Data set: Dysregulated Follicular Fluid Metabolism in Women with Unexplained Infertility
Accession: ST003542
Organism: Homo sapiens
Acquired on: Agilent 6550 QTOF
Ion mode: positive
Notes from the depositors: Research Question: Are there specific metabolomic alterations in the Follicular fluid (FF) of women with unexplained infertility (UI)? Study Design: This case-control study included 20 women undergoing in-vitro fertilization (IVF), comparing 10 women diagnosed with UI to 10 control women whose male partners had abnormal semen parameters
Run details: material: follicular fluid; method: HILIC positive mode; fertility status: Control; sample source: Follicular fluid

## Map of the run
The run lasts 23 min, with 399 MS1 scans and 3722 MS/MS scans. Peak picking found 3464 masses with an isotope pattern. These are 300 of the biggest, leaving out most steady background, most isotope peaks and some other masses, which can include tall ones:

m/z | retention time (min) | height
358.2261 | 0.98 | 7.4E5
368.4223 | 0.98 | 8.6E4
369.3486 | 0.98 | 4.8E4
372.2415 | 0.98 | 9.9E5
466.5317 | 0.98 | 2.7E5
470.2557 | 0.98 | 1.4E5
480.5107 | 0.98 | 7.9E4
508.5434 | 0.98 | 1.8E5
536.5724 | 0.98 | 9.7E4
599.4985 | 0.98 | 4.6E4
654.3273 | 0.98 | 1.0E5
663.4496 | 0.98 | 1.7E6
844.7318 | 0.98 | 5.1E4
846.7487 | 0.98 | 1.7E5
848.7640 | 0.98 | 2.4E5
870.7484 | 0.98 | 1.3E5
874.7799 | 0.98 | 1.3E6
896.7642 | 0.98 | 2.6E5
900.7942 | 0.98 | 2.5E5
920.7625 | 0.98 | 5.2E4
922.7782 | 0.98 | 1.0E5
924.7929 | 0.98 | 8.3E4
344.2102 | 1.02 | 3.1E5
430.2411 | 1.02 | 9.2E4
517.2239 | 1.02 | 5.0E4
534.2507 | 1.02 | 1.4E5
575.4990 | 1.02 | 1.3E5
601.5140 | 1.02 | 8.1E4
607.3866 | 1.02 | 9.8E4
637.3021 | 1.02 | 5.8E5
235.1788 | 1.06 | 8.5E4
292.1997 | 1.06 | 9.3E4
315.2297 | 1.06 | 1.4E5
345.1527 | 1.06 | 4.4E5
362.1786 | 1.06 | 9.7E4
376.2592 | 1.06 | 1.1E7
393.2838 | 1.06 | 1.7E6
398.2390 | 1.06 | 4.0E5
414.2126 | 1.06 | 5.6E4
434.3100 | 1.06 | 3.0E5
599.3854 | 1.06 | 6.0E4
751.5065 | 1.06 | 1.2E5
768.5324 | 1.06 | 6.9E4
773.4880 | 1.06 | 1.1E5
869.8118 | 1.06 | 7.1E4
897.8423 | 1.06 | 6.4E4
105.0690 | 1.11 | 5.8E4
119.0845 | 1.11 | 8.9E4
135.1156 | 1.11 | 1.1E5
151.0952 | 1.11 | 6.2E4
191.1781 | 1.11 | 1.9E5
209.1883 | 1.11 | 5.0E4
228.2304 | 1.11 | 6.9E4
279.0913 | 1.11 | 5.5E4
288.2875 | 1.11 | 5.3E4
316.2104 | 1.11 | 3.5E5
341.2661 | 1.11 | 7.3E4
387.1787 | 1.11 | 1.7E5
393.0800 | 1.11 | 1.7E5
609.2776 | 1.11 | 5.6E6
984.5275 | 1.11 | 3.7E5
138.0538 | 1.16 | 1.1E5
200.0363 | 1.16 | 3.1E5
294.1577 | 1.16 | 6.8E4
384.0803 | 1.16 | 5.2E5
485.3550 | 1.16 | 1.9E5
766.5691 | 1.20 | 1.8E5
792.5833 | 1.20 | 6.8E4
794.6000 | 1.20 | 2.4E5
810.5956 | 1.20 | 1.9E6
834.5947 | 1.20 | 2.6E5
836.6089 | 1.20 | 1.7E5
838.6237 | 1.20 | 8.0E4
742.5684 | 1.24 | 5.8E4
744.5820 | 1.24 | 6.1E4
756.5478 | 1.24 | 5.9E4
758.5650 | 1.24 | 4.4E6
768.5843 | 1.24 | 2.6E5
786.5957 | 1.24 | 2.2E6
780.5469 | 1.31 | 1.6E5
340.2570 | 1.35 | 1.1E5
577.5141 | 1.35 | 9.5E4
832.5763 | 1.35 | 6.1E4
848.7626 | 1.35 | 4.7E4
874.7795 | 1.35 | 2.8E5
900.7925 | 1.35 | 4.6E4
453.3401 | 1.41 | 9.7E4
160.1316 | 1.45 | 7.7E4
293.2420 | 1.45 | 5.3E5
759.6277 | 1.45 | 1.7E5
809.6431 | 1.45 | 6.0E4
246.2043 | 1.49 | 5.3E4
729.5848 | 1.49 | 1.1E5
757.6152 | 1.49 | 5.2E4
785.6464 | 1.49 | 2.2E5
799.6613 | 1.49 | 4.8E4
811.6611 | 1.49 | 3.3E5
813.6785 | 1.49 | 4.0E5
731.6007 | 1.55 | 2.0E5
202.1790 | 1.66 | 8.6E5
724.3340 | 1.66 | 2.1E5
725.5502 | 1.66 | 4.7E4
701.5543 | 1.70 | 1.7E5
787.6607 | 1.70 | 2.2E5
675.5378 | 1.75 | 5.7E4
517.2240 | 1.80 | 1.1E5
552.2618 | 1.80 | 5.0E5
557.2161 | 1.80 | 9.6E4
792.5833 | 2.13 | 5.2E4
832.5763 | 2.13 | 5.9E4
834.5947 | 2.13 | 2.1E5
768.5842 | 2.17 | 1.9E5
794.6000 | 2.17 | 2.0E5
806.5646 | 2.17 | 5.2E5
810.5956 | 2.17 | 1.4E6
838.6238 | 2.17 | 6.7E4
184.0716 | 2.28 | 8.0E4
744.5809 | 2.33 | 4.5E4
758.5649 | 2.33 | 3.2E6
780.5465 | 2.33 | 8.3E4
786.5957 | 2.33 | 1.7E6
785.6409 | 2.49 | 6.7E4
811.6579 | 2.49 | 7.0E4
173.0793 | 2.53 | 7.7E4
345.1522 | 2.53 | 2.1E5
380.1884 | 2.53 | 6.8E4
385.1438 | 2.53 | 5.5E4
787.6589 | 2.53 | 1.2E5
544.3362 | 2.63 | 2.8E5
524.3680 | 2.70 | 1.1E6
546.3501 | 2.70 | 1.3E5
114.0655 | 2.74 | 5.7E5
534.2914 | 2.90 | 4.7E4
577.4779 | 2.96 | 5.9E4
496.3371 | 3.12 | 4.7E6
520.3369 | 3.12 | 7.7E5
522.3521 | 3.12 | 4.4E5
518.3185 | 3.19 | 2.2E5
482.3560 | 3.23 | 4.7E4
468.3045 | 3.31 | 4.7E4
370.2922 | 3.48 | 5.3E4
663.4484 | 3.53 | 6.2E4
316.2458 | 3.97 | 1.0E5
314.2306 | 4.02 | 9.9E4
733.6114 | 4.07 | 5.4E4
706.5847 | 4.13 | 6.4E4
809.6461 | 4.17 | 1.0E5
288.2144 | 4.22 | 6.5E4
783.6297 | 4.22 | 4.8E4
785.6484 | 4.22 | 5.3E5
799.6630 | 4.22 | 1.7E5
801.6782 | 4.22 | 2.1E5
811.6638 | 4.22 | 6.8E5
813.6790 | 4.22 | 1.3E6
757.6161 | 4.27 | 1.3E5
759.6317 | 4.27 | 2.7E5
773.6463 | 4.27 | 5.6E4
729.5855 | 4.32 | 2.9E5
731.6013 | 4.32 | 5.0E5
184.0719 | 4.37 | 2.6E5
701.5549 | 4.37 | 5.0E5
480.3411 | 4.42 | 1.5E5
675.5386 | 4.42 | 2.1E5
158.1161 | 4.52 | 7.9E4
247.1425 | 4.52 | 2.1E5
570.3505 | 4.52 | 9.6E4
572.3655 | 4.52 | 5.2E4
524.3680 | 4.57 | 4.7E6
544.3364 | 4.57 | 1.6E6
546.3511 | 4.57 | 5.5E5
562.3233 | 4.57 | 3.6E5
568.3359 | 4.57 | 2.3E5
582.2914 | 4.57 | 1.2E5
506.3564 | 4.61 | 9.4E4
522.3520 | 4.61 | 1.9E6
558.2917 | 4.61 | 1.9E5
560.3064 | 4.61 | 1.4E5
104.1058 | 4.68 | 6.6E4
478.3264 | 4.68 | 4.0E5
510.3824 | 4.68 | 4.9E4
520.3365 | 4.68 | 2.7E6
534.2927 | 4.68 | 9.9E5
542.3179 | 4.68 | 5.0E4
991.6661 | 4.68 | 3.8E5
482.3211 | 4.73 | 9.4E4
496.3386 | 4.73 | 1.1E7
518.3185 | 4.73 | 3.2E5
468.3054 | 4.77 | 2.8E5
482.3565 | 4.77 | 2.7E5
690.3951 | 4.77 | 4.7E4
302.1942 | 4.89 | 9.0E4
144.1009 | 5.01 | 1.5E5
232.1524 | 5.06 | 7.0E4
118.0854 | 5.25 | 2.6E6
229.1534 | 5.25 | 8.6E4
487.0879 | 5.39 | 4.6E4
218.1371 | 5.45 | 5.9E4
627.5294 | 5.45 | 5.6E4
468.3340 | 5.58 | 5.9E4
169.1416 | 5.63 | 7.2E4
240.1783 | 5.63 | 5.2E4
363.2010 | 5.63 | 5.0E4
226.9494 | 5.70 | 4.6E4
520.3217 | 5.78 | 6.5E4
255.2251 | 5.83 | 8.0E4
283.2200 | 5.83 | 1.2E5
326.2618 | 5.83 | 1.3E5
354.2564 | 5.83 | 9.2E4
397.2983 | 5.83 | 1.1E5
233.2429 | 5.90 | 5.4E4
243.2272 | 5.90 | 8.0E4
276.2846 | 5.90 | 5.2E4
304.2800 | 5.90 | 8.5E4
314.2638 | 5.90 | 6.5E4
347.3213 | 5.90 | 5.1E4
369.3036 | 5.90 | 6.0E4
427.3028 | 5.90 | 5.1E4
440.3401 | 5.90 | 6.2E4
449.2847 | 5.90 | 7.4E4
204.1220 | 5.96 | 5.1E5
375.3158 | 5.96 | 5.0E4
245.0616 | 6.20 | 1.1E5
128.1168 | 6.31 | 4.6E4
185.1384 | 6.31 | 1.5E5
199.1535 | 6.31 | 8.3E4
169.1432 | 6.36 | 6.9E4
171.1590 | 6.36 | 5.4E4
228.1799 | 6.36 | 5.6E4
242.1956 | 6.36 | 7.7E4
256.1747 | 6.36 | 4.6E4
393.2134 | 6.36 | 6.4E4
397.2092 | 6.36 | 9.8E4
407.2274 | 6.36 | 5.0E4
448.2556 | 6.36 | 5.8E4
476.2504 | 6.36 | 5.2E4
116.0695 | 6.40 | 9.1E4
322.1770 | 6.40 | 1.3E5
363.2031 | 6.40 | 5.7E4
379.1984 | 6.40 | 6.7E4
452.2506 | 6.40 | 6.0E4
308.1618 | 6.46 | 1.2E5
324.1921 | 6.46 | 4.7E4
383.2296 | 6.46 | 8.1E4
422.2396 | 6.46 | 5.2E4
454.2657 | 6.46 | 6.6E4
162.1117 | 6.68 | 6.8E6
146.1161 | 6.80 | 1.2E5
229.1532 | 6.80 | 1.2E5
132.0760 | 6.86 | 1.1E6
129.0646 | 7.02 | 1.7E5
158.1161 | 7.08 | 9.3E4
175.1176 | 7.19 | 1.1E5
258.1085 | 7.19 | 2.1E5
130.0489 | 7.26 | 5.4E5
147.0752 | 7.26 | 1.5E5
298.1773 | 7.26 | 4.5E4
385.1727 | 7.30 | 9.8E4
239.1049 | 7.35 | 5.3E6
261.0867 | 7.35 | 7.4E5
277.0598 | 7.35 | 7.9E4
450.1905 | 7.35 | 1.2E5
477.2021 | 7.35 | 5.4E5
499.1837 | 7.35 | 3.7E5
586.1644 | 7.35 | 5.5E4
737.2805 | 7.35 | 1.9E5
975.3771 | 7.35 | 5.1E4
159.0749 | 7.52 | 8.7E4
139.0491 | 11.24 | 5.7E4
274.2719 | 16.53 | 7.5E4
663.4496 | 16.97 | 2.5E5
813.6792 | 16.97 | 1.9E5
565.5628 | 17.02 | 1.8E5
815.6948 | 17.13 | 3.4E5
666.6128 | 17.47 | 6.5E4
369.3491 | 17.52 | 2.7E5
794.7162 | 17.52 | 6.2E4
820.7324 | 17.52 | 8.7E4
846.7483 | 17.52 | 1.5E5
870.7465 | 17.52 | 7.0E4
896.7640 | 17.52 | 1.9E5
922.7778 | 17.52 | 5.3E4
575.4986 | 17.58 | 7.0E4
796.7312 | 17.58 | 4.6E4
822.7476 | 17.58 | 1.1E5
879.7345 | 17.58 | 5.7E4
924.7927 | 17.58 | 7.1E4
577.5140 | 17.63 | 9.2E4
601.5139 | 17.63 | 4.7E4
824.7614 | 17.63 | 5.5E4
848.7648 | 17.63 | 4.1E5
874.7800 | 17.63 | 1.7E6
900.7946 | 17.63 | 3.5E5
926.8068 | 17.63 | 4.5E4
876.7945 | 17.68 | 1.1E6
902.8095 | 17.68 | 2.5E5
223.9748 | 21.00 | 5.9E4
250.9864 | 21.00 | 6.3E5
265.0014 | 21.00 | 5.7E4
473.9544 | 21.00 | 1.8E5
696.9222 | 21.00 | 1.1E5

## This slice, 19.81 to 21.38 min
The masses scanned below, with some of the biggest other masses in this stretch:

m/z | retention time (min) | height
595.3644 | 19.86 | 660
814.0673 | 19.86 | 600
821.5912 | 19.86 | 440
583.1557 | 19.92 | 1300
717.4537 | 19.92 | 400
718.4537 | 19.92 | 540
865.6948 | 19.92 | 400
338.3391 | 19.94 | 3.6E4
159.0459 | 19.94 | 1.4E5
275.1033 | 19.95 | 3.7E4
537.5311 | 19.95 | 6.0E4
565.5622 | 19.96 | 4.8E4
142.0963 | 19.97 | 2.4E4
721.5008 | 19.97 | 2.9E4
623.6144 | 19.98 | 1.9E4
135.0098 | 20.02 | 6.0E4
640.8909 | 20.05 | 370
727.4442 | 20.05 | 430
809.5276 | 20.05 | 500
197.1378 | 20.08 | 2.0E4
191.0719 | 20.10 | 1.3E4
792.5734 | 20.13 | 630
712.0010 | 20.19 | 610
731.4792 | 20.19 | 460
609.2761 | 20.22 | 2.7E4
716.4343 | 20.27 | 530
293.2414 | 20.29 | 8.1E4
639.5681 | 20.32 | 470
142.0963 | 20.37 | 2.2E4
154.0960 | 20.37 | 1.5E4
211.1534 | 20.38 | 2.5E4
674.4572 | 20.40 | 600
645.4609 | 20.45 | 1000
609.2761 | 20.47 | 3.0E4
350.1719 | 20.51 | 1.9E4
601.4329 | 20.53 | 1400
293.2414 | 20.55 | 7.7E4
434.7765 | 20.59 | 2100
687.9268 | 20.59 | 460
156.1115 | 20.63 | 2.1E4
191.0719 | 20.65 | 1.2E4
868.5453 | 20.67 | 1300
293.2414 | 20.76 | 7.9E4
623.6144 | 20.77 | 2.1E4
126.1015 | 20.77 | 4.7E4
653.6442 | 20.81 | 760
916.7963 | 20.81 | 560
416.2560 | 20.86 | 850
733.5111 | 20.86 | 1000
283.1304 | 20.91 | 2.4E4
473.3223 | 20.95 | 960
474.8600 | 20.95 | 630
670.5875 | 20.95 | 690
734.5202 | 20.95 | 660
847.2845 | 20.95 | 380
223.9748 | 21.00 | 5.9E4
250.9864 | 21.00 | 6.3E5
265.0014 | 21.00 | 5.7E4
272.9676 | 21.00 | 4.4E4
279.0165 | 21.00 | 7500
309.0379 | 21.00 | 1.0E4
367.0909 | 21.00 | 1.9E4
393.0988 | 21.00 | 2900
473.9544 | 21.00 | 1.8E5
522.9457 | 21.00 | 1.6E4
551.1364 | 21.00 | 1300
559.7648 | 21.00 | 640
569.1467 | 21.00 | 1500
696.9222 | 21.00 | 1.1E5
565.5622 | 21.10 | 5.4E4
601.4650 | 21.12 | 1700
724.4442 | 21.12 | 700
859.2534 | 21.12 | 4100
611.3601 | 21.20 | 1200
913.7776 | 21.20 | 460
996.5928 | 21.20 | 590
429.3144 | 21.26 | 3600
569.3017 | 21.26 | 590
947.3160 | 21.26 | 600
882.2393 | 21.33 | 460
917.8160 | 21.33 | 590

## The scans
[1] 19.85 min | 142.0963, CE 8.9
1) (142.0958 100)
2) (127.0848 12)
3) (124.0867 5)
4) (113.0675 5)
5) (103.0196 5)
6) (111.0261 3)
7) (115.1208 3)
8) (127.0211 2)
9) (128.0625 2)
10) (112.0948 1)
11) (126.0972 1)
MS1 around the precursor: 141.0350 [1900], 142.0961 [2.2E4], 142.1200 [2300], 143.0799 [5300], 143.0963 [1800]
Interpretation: C6H12N3O+; most likely C6H11N3O as [M+H]+. No structure assigned.

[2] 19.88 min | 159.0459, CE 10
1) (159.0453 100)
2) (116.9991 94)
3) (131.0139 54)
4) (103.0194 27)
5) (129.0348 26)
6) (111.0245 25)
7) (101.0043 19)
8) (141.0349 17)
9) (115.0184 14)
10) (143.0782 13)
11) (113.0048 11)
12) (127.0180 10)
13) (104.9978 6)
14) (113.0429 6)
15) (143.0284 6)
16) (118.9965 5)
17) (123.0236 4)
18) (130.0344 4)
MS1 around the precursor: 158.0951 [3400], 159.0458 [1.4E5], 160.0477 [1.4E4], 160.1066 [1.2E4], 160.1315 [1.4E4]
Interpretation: Neutral losses: H2O to 141.0349, C2H4 to 131.0139, CH2O to 129.0348, C3H6 to 116.9991.

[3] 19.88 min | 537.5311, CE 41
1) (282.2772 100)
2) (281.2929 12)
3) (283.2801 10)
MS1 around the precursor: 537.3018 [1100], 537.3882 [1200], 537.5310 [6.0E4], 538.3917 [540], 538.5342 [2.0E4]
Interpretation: Tentatively N-[2-(hexadecanoylamino)ethyl]hexadecanamide, CCCCCCCCCCCCCCCC(=O)NCCNC(=O)CCCCCCCCCCCCCCC or a related isomer (C34H68N2O2, [M+H]+). Confidence 0.67. Likely class: Fatty Acyls.
Assigned peaks: 281.2929 C18H37N2+; 282.2772 C18H36NO+

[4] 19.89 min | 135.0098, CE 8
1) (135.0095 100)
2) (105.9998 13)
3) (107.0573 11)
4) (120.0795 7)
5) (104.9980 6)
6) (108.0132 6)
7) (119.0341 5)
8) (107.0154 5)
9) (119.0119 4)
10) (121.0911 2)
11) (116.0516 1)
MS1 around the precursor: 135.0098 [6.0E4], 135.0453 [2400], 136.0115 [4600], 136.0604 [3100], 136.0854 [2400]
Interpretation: Neutral losses: CO to 107.0154.

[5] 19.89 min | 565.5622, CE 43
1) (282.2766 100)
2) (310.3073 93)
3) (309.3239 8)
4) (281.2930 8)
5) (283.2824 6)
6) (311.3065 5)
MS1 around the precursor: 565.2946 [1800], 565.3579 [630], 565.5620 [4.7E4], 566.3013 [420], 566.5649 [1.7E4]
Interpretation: Likely N-[2-(hexadecanoylamino)ethyl]octadecanamide, CCCCCCCCCCCCCCCCCC(=O)NCCNC(=O)CCCCCCCCCCCCCCC or a close isomer (C36H72N2O2, [M+H]+). Confidence 0.72.
Assigned peaks: 281.2930 C18H37N2+; 282.2766 C18H36NO+; 309.3239 C20H41N2+; 310.3073 C20H40NO+

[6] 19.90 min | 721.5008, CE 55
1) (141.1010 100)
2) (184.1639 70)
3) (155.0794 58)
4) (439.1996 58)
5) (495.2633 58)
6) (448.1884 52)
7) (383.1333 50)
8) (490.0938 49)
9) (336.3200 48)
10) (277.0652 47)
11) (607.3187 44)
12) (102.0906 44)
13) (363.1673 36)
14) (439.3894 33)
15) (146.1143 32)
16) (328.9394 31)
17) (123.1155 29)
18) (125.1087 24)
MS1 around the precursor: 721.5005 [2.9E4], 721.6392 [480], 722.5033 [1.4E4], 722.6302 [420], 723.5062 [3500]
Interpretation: Fragments with one fitting formula: 141.1010 C7H13N2O+, 123.1155 C9H15+, 102.0906 C5H12NO+.

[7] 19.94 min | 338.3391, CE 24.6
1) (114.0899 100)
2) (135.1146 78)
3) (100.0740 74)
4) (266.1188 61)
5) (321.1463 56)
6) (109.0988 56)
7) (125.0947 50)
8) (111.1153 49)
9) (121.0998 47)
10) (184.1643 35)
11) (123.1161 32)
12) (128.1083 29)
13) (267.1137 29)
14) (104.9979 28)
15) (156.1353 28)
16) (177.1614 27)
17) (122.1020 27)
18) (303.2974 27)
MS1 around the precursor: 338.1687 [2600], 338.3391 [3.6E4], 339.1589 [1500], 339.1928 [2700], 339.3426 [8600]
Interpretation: Composition C22H44NO+; not identified further. This scan alone may not settle the call. Some main peaks are unassigned, so the spectrum may be mixed.

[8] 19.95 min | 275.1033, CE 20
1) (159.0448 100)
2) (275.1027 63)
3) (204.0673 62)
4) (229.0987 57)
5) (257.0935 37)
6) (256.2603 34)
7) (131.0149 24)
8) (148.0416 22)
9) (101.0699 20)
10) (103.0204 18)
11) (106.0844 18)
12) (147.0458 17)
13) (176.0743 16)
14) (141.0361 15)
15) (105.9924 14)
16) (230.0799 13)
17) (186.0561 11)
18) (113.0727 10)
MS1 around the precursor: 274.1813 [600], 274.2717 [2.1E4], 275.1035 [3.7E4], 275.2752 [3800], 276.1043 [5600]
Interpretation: Neutral losses: H2O to 257.0935, CH2O2 to 229.0987. Fragments with one fitting formula: 101.0699 C4H9N2O+.

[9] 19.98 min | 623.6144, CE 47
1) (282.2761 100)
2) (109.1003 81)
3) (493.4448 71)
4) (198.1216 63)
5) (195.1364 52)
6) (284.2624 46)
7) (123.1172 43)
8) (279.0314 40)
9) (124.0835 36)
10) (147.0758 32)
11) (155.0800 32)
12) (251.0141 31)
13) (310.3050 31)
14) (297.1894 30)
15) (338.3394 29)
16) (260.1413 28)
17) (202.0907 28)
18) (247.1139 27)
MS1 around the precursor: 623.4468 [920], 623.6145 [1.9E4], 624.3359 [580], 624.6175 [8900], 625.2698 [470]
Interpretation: Fragments with one fitting formula: 155.0800 C7H11N2O2+, 109.1003 C8H13+.

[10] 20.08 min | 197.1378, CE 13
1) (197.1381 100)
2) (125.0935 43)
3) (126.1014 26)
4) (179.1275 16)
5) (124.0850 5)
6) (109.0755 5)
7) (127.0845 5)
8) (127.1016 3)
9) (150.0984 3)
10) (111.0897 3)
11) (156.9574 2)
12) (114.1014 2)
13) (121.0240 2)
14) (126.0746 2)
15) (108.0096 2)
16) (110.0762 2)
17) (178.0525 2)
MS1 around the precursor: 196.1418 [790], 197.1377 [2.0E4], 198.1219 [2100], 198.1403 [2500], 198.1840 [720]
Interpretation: Neutral losses: H2O to 179.1275. Ranked ion formulas (unconfirmed): C9H17N4O+, score 0.64. The first would be C9H16N4O as [M+H]+. If C9H17N4O+: peaks explained: 179.1275 C9H15N4+, 126.1014 C6H12N3+, 124.0850 C6H10N3+, 114.1014 C5H12N3+, 109.0755 C6H9N2+.

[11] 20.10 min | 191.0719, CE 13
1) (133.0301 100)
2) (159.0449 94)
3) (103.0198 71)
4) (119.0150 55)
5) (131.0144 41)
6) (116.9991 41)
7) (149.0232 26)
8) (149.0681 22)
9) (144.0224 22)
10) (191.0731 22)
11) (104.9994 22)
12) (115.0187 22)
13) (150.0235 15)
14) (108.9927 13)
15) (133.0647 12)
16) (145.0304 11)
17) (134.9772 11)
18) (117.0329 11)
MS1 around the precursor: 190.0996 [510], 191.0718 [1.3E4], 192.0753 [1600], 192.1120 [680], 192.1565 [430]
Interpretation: Neutral losses: CH4O to 159.0449, C2H6O to 145.0304.

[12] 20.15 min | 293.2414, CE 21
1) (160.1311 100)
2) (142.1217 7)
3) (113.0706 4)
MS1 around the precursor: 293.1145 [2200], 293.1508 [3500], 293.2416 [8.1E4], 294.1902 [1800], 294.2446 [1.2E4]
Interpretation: [M+H]+ of C14H32N2O4: Edetol, CC(O)CN(CCN(CC(C)O)CC(C)O)CC(C)O, or an isomer much like it. Confidence 0.95.
Structure candidates for C14H32N2O4 [M+H]+, most likely first: 0.46 Edetol, CC(O)CN(CCN(CC(C)O)CC(C)O)CC(C)O; 0.54 none of these
Assigned peaks: 113.0706 C5H9N2O+; 142.1217 C8H16NO+; 160.1311 C8H18NO2+

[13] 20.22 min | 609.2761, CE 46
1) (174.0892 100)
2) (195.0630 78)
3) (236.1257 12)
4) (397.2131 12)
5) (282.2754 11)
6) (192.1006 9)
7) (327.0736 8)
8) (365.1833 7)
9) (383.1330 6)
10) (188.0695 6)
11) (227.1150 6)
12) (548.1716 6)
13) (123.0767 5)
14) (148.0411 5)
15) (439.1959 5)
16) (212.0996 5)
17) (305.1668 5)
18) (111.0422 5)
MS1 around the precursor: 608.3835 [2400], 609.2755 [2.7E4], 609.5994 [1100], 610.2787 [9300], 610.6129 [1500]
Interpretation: [M+H]+ of C33H40N2O9: Reserpine, COC(=O)C1C2CC3c4[nH]c5cc(OC)ccc5c4CCN3CC2CC(OC(=O)c2cc(OC)c(OC)c(OC)c2)C1OC, or an isomer much like it. Confidence 0.92.
Structure candidates for C33H40N2O9 [M+H]+, most likely first: 0.38 Reserpine, COC(=O)C1C2CC3c4[nH]c5cc(OC)ccc5c4CCN3CC2CC(OC(=O)c2cc(OC)c(OC)c(OC)c2)C1OC; 0.09 Methoserpidine, COC(=O)C1C2CC3c4[nH]c5ccc(OC)cc5c4CCN3CC2CC(OC(=O)c2cc(OC)c(OC)c(OC)c2)C1OC; 0.53 none of these
Assigned peaks: 111.0422 C6H7O2+; 174.0892 C11H12NO+; 188.0695 C11H10NO2+; 192.1006 C11H14NO2+; 195.0630 C10H11O4+; 227.1150 C14H15N2O+; 236.1257 C13H18NO3+; 327.0736 C20H11N2O3+; 365.1833 C22H25N2O3+; 397.2131 C28H29O2+

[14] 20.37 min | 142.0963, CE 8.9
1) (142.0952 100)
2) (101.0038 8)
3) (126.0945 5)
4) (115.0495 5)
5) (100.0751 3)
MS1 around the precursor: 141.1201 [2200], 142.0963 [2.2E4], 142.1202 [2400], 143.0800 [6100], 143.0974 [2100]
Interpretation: Composition C6H12N3O+; not identified further. This scan alone may not settle the call.

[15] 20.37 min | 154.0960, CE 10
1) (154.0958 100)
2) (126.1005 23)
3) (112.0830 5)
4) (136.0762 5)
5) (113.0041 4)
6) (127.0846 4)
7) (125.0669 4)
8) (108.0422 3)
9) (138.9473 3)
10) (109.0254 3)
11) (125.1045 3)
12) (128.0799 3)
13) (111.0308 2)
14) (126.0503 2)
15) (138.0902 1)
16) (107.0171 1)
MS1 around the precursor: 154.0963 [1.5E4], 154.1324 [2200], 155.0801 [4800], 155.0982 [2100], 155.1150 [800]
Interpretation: Neutral losses: HCN to 127.0846, CO to 126.1005.

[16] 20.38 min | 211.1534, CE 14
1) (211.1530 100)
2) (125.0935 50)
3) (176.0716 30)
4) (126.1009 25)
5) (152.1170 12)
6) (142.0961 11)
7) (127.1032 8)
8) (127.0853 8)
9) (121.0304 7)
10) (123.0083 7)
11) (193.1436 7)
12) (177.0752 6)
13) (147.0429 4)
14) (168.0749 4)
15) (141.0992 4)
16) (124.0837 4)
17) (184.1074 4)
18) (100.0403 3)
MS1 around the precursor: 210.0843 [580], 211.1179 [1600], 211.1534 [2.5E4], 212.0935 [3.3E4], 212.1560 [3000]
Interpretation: Neutral losses: H2O to 193.1436. Fragments with one fitting formula: 152.1170 C8H14N3+, 142.0961 C6H12N3O+, 127.0853 C6H11N2O+.

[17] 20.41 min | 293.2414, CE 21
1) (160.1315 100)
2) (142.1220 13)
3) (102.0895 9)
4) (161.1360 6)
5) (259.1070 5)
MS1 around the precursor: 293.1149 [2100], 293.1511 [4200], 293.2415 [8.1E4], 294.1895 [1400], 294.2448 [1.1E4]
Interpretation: [M+H]+ of C14H32N2O4: Edetol, CC(O)CN(CCN(CC(C)O)CC(C)O)CC(C)O, or an isomer much like it. Confidence 0.95. Likely class: Organonitrogen compounds.
Structure candidates for C14H32N2O4 [M+H]+, most likely first: 0.47 Edetol, CC(O)CN(CCN(CC(C)O)CC(C)O)CC(C)O; 0.53 none of these
Assigned peaks: 142.1220 C8H16NO+; 160.1315 C8H18NO2+

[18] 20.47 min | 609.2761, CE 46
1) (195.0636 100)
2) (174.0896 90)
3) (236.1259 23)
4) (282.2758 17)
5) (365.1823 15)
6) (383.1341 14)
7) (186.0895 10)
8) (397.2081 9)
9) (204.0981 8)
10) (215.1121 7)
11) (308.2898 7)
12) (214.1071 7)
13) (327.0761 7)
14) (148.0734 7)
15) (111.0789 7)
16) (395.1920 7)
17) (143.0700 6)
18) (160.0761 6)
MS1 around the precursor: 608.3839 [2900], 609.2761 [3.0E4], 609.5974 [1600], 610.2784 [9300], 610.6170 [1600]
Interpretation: Formula C33H40N2O9, ion [M+H]+. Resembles Reserpine (COC(=O)C1C2CC3c4[nH]c5cc(OC)ccc5c4CCN3CC2CC(OC(=O)c2cc(OC)c(OC)c(OC)c2)C1OC) but not peak for peak; possibly an isomer.
Assigned peaks: 143.0700 C7H11O3+; 174.0896 C11H12NO+; 186.0895 C12H12NO+; 195.0636 C10H11O4+; 236.1259 C13H18NO3+; 365.1823 C22H25N2O3+; 397.2081 C23H29N2O4+

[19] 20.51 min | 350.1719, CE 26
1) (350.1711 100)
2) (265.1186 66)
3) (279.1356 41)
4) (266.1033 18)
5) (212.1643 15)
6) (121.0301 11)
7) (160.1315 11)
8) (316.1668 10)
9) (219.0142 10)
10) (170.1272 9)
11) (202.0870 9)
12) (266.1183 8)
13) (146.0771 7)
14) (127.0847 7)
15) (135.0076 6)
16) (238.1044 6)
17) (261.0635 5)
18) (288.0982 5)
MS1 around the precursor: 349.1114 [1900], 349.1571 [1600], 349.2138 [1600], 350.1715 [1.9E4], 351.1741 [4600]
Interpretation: Fragments with one fitting formula: 170.1272 C8H16N3O+, 160.1315 C8H18NO2+.

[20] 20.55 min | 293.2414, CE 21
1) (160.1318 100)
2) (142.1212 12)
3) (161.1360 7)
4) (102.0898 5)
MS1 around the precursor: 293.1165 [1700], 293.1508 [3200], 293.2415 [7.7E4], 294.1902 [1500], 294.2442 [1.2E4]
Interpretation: [M+H]+ of C14H32N2O4: Edetol, CC(O)CN(CCN(CC(C)O)CC(C)O)CC(C)O, or an isomer much like it. Confidence 0.95.
Structure candidates for C14H32N2O4 [M+H]+, most likely first: 0.47 Edetol, CC(O)CN(CCN(CC(C)O)CC(C)O)CC(C)O; 0.53 none of these
Assigned peaks: 102.0898 C5H12NO+; 142.1212 C8H16NO+; 160.1318 C8H18NO2+

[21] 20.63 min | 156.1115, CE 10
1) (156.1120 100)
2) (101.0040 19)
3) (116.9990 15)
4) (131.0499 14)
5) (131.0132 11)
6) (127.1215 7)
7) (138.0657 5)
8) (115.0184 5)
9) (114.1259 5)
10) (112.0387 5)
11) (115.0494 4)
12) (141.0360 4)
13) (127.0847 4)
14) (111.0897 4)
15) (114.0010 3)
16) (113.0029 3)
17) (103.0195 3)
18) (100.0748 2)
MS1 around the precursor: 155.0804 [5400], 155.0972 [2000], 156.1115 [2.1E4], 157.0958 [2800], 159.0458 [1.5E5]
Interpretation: Neutral losses: CH3NO to 111.0897. Fragments with one fitting formula: 100.0748 C5H10NO+.

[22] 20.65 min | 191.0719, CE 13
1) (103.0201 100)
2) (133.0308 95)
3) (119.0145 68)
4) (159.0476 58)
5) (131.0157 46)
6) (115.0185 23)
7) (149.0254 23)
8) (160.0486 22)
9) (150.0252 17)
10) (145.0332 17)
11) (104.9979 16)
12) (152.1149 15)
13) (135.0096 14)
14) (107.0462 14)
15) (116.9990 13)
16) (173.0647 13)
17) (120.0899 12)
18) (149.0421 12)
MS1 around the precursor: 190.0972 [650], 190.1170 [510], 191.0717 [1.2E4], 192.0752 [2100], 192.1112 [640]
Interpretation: Neutral losses: C3H6 to 149.0254, C4H8 to 135.0096.

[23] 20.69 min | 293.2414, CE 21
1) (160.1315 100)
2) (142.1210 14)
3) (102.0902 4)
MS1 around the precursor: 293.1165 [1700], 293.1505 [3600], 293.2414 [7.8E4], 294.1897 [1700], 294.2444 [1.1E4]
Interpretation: [M+H]+ of C14H32N2O4: Edetol, CC(O)CN(CCN(CC(C)O)CC(C)O)CC(C)O, or an isomer much like it. Confidence 0.95. Likely class: Organonitrogen compounds.
Structure candidates for C14H32N2O4 [M+H]+, most likely first: 0.47 Edetol, CC(O)CN(CCN(CC(C)O)CC(C)O)CC(C)O; 0.53 none of these
Assigned peaks: 102.0902 C5H12NO+; 142.1210 C8H16NO+; 160.1315 C8H18NO2+

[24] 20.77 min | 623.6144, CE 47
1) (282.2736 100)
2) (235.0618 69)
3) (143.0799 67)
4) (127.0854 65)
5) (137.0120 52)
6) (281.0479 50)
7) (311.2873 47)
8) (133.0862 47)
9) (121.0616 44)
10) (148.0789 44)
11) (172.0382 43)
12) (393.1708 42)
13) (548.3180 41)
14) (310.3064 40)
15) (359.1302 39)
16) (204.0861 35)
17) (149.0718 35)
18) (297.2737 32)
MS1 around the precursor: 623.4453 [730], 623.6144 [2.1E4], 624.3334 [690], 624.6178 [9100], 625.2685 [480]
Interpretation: Fragments with one fitting formula: 143.0799 C6H11N2O2+, 127.0854 C6H11N2O+.

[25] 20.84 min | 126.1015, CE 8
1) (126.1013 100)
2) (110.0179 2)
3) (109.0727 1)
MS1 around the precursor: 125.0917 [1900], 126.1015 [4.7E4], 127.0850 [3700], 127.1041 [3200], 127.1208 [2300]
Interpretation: Composition C6H12N3+; not identified further. This scan alone may not settle the call.

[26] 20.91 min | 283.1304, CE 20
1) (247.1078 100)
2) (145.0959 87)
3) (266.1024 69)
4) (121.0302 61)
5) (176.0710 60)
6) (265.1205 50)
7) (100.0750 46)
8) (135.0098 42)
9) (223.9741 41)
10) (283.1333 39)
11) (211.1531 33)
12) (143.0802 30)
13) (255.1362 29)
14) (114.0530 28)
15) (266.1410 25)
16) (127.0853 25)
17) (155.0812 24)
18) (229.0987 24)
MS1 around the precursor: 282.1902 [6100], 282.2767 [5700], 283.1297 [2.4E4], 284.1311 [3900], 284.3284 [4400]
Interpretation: Tentative composition C10H23N2O5S+. This scan alone may not settle the call.

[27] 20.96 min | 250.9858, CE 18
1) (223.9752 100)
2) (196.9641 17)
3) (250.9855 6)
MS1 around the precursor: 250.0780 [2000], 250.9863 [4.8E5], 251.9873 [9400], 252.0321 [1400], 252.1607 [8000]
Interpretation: Likely inorganic or metal-containing ion. This scan alone may not settle the call. Confidence 0.78.

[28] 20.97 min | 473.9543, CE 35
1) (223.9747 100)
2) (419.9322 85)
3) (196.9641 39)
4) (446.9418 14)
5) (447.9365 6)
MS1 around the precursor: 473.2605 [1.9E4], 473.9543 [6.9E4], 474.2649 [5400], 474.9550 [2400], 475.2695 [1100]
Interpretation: Likely inorganic or metal-containing ion. Confidence 0.80.

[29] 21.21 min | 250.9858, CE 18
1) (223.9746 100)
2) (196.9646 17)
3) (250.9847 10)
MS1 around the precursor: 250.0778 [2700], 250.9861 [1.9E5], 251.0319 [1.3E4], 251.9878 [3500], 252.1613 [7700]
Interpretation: Likely inorganic or metal-containing ion. This scan alone may not settle the call. Confidence 0.78.

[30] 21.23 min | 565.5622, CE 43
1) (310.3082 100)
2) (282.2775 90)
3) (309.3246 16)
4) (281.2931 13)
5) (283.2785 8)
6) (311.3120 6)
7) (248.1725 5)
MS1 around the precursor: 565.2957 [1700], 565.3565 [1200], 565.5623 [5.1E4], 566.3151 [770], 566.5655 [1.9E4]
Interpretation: Likely N-[2-(hexadecanoylamino)ethyl]octadecanamide, CCCCCCCCCCCCCCCCCC(=O)NCCNC(=O)CCCCCCCCCCCCCCC or a close isomer (C36H72N2O2, [M+H]+). Confidence 0.71.
Assigned peaks: 281.2931 C18H37N2+; 282.2775 C18H36NO+; 309.3246 C20H41N2+; 310.3082 C20H40NO+

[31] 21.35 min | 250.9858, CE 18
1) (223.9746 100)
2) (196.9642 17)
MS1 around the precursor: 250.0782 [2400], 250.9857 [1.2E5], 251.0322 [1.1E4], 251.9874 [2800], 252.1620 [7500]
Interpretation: Likely inorganic or metal-containing ion. Confidence 0.80.

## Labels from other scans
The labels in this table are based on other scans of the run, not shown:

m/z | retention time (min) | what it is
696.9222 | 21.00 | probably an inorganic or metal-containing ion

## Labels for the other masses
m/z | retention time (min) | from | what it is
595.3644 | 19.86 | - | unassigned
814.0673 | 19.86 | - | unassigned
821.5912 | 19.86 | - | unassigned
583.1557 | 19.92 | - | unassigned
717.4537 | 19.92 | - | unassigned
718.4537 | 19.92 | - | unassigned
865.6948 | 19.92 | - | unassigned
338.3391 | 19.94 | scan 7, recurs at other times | probably C22H44NO+ (the spectrum may be mixed) (perhaps background, or a peak's tail)
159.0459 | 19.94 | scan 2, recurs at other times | unassigned (perhaps background, or a peak's tail)
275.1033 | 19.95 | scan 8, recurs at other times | unassigned (perhaps background, or a peak's tail)
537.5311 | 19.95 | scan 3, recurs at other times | tentatively N-[2-(hexadecanoylamino)ethyl]hexadecanamide or an isomer, C34H68N2O2 [M+H]+, usually a lab contaminant (perhaps background, or a peak's tail)
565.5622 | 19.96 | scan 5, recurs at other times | likely N-[2-(hexadecanoylamino)ethyl]octadecanamide or an isomer, C36H72N2O2 [M+H]+, usually a lab contaminant (perhaps background, or a peak's tail)
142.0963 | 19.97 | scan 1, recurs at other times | probably C6H11N3O [M+H]+ (perhaps background, or a peak's tail)
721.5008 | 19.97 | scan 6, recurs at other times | unassigned (perhaps background, or a peak's tail)
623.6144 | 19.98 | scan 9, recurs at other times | unassigned (perhaps background, or a peak's tail)
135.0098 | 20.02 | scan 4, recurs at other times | unassigned (perhaps background, or a peak's tail)
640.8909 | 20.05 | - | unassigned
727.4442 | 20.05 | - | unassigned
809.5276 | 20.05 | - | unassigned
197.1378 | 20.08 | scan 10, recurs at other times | unassigned (perhaps background, or a peak's tail)
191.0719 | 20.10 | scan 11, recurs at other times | unassigned (perhaps background, or a peak's tail)
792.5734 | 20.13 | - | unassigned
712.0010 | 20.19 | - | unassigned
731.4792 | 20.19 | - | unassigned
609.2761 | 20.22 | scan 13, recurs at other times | Reserpine or an isomer, C33H40N2O9 [M+H]+, often an added standard (perhaps background, or a peak's tail)
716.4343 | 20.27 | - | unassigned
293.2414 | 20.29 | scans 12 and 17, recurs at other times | Edetol or an isomer, C14H32N2O4 [M+H]+, usually a lab contaminant (perhaps background, or a peak's tail)
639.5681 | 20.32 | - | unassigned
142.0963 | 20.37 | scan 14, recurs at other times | probably C6H12N3O+ (perhaps background, or a peak's tail)
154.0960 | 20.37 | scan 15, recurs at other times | unassigned (perhaps background, or a peak's tail)
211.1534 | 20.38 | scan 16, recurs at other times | unassigned (perhaps background, or a peak's tail)
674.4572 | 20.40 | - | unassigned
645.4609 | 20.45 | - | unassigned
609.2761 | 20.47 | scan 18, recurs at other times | tentatively Reserpine or an isomer, C33H40N2O9 [M+H]+, often an added standard (perhaps background, or a peak's tail)
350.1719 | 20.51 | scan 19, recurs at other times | unassigned (perhaps background, or a peak's tail)
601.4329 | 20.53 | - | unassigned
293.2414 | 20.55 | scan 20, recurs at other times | Edetol or an isomer, C14H32N2O4 [M+H]+, usually a lab contaminant (perhaps background, or a peak's tail)
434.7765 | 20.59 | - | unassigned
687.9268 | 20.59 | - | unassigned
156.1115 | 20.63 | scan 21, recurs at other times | unassigned (perhaps background, or a peak's tail)
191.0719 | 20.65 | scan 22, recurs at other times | unassigned (perhaps background, or a peak's tail)
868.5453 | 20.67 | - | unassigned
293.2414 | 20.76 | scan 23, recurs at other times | Edetol or an isomer, C14H32N2O4 [M+H]+, usually a lab contaminant (perhaps background, or a peak's tail)
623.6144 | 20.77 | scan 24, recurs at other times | unassigned (perhaps background, or a peak's tail)
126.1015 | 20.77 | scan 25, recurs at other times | probably C6H12N3+ (perhaps background, or a peak's tail)
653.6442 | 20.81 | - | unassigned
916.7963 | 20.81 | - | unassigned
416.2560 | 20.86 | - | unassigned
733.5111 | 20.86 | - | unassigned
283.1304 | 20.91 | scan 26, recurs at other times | tentatively C10H23N2O5S+ (perhaps background, or a peak's tail)
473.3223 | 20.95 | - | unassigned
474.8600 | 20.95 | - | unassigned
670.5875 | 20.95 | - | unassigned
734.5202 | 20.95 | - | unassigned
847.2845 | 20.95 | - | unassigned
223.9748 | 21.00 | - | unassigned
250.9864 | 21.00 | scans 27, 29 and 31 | probably an inorganic or metal-containing ion
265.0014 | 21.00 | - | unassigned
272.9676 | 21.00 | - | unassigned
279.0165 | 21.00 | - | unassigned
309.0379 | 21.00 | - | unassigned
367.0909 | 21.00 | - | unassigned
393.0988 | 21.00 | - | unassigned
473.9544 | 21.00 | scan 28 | probably an inorganic or metal-containing ion
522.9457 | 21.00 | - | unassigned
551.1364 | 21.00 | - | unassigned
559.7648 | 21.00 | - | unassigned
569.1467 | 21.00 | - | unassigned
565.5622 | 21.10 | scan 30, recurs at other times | likely N-[2-(hexadecanoylamino)ethyl]octadecanamide or an isomer, C36H72N2O2 [M+H]+, usually a lab contaminant (perhaps background, or a peak's tail)
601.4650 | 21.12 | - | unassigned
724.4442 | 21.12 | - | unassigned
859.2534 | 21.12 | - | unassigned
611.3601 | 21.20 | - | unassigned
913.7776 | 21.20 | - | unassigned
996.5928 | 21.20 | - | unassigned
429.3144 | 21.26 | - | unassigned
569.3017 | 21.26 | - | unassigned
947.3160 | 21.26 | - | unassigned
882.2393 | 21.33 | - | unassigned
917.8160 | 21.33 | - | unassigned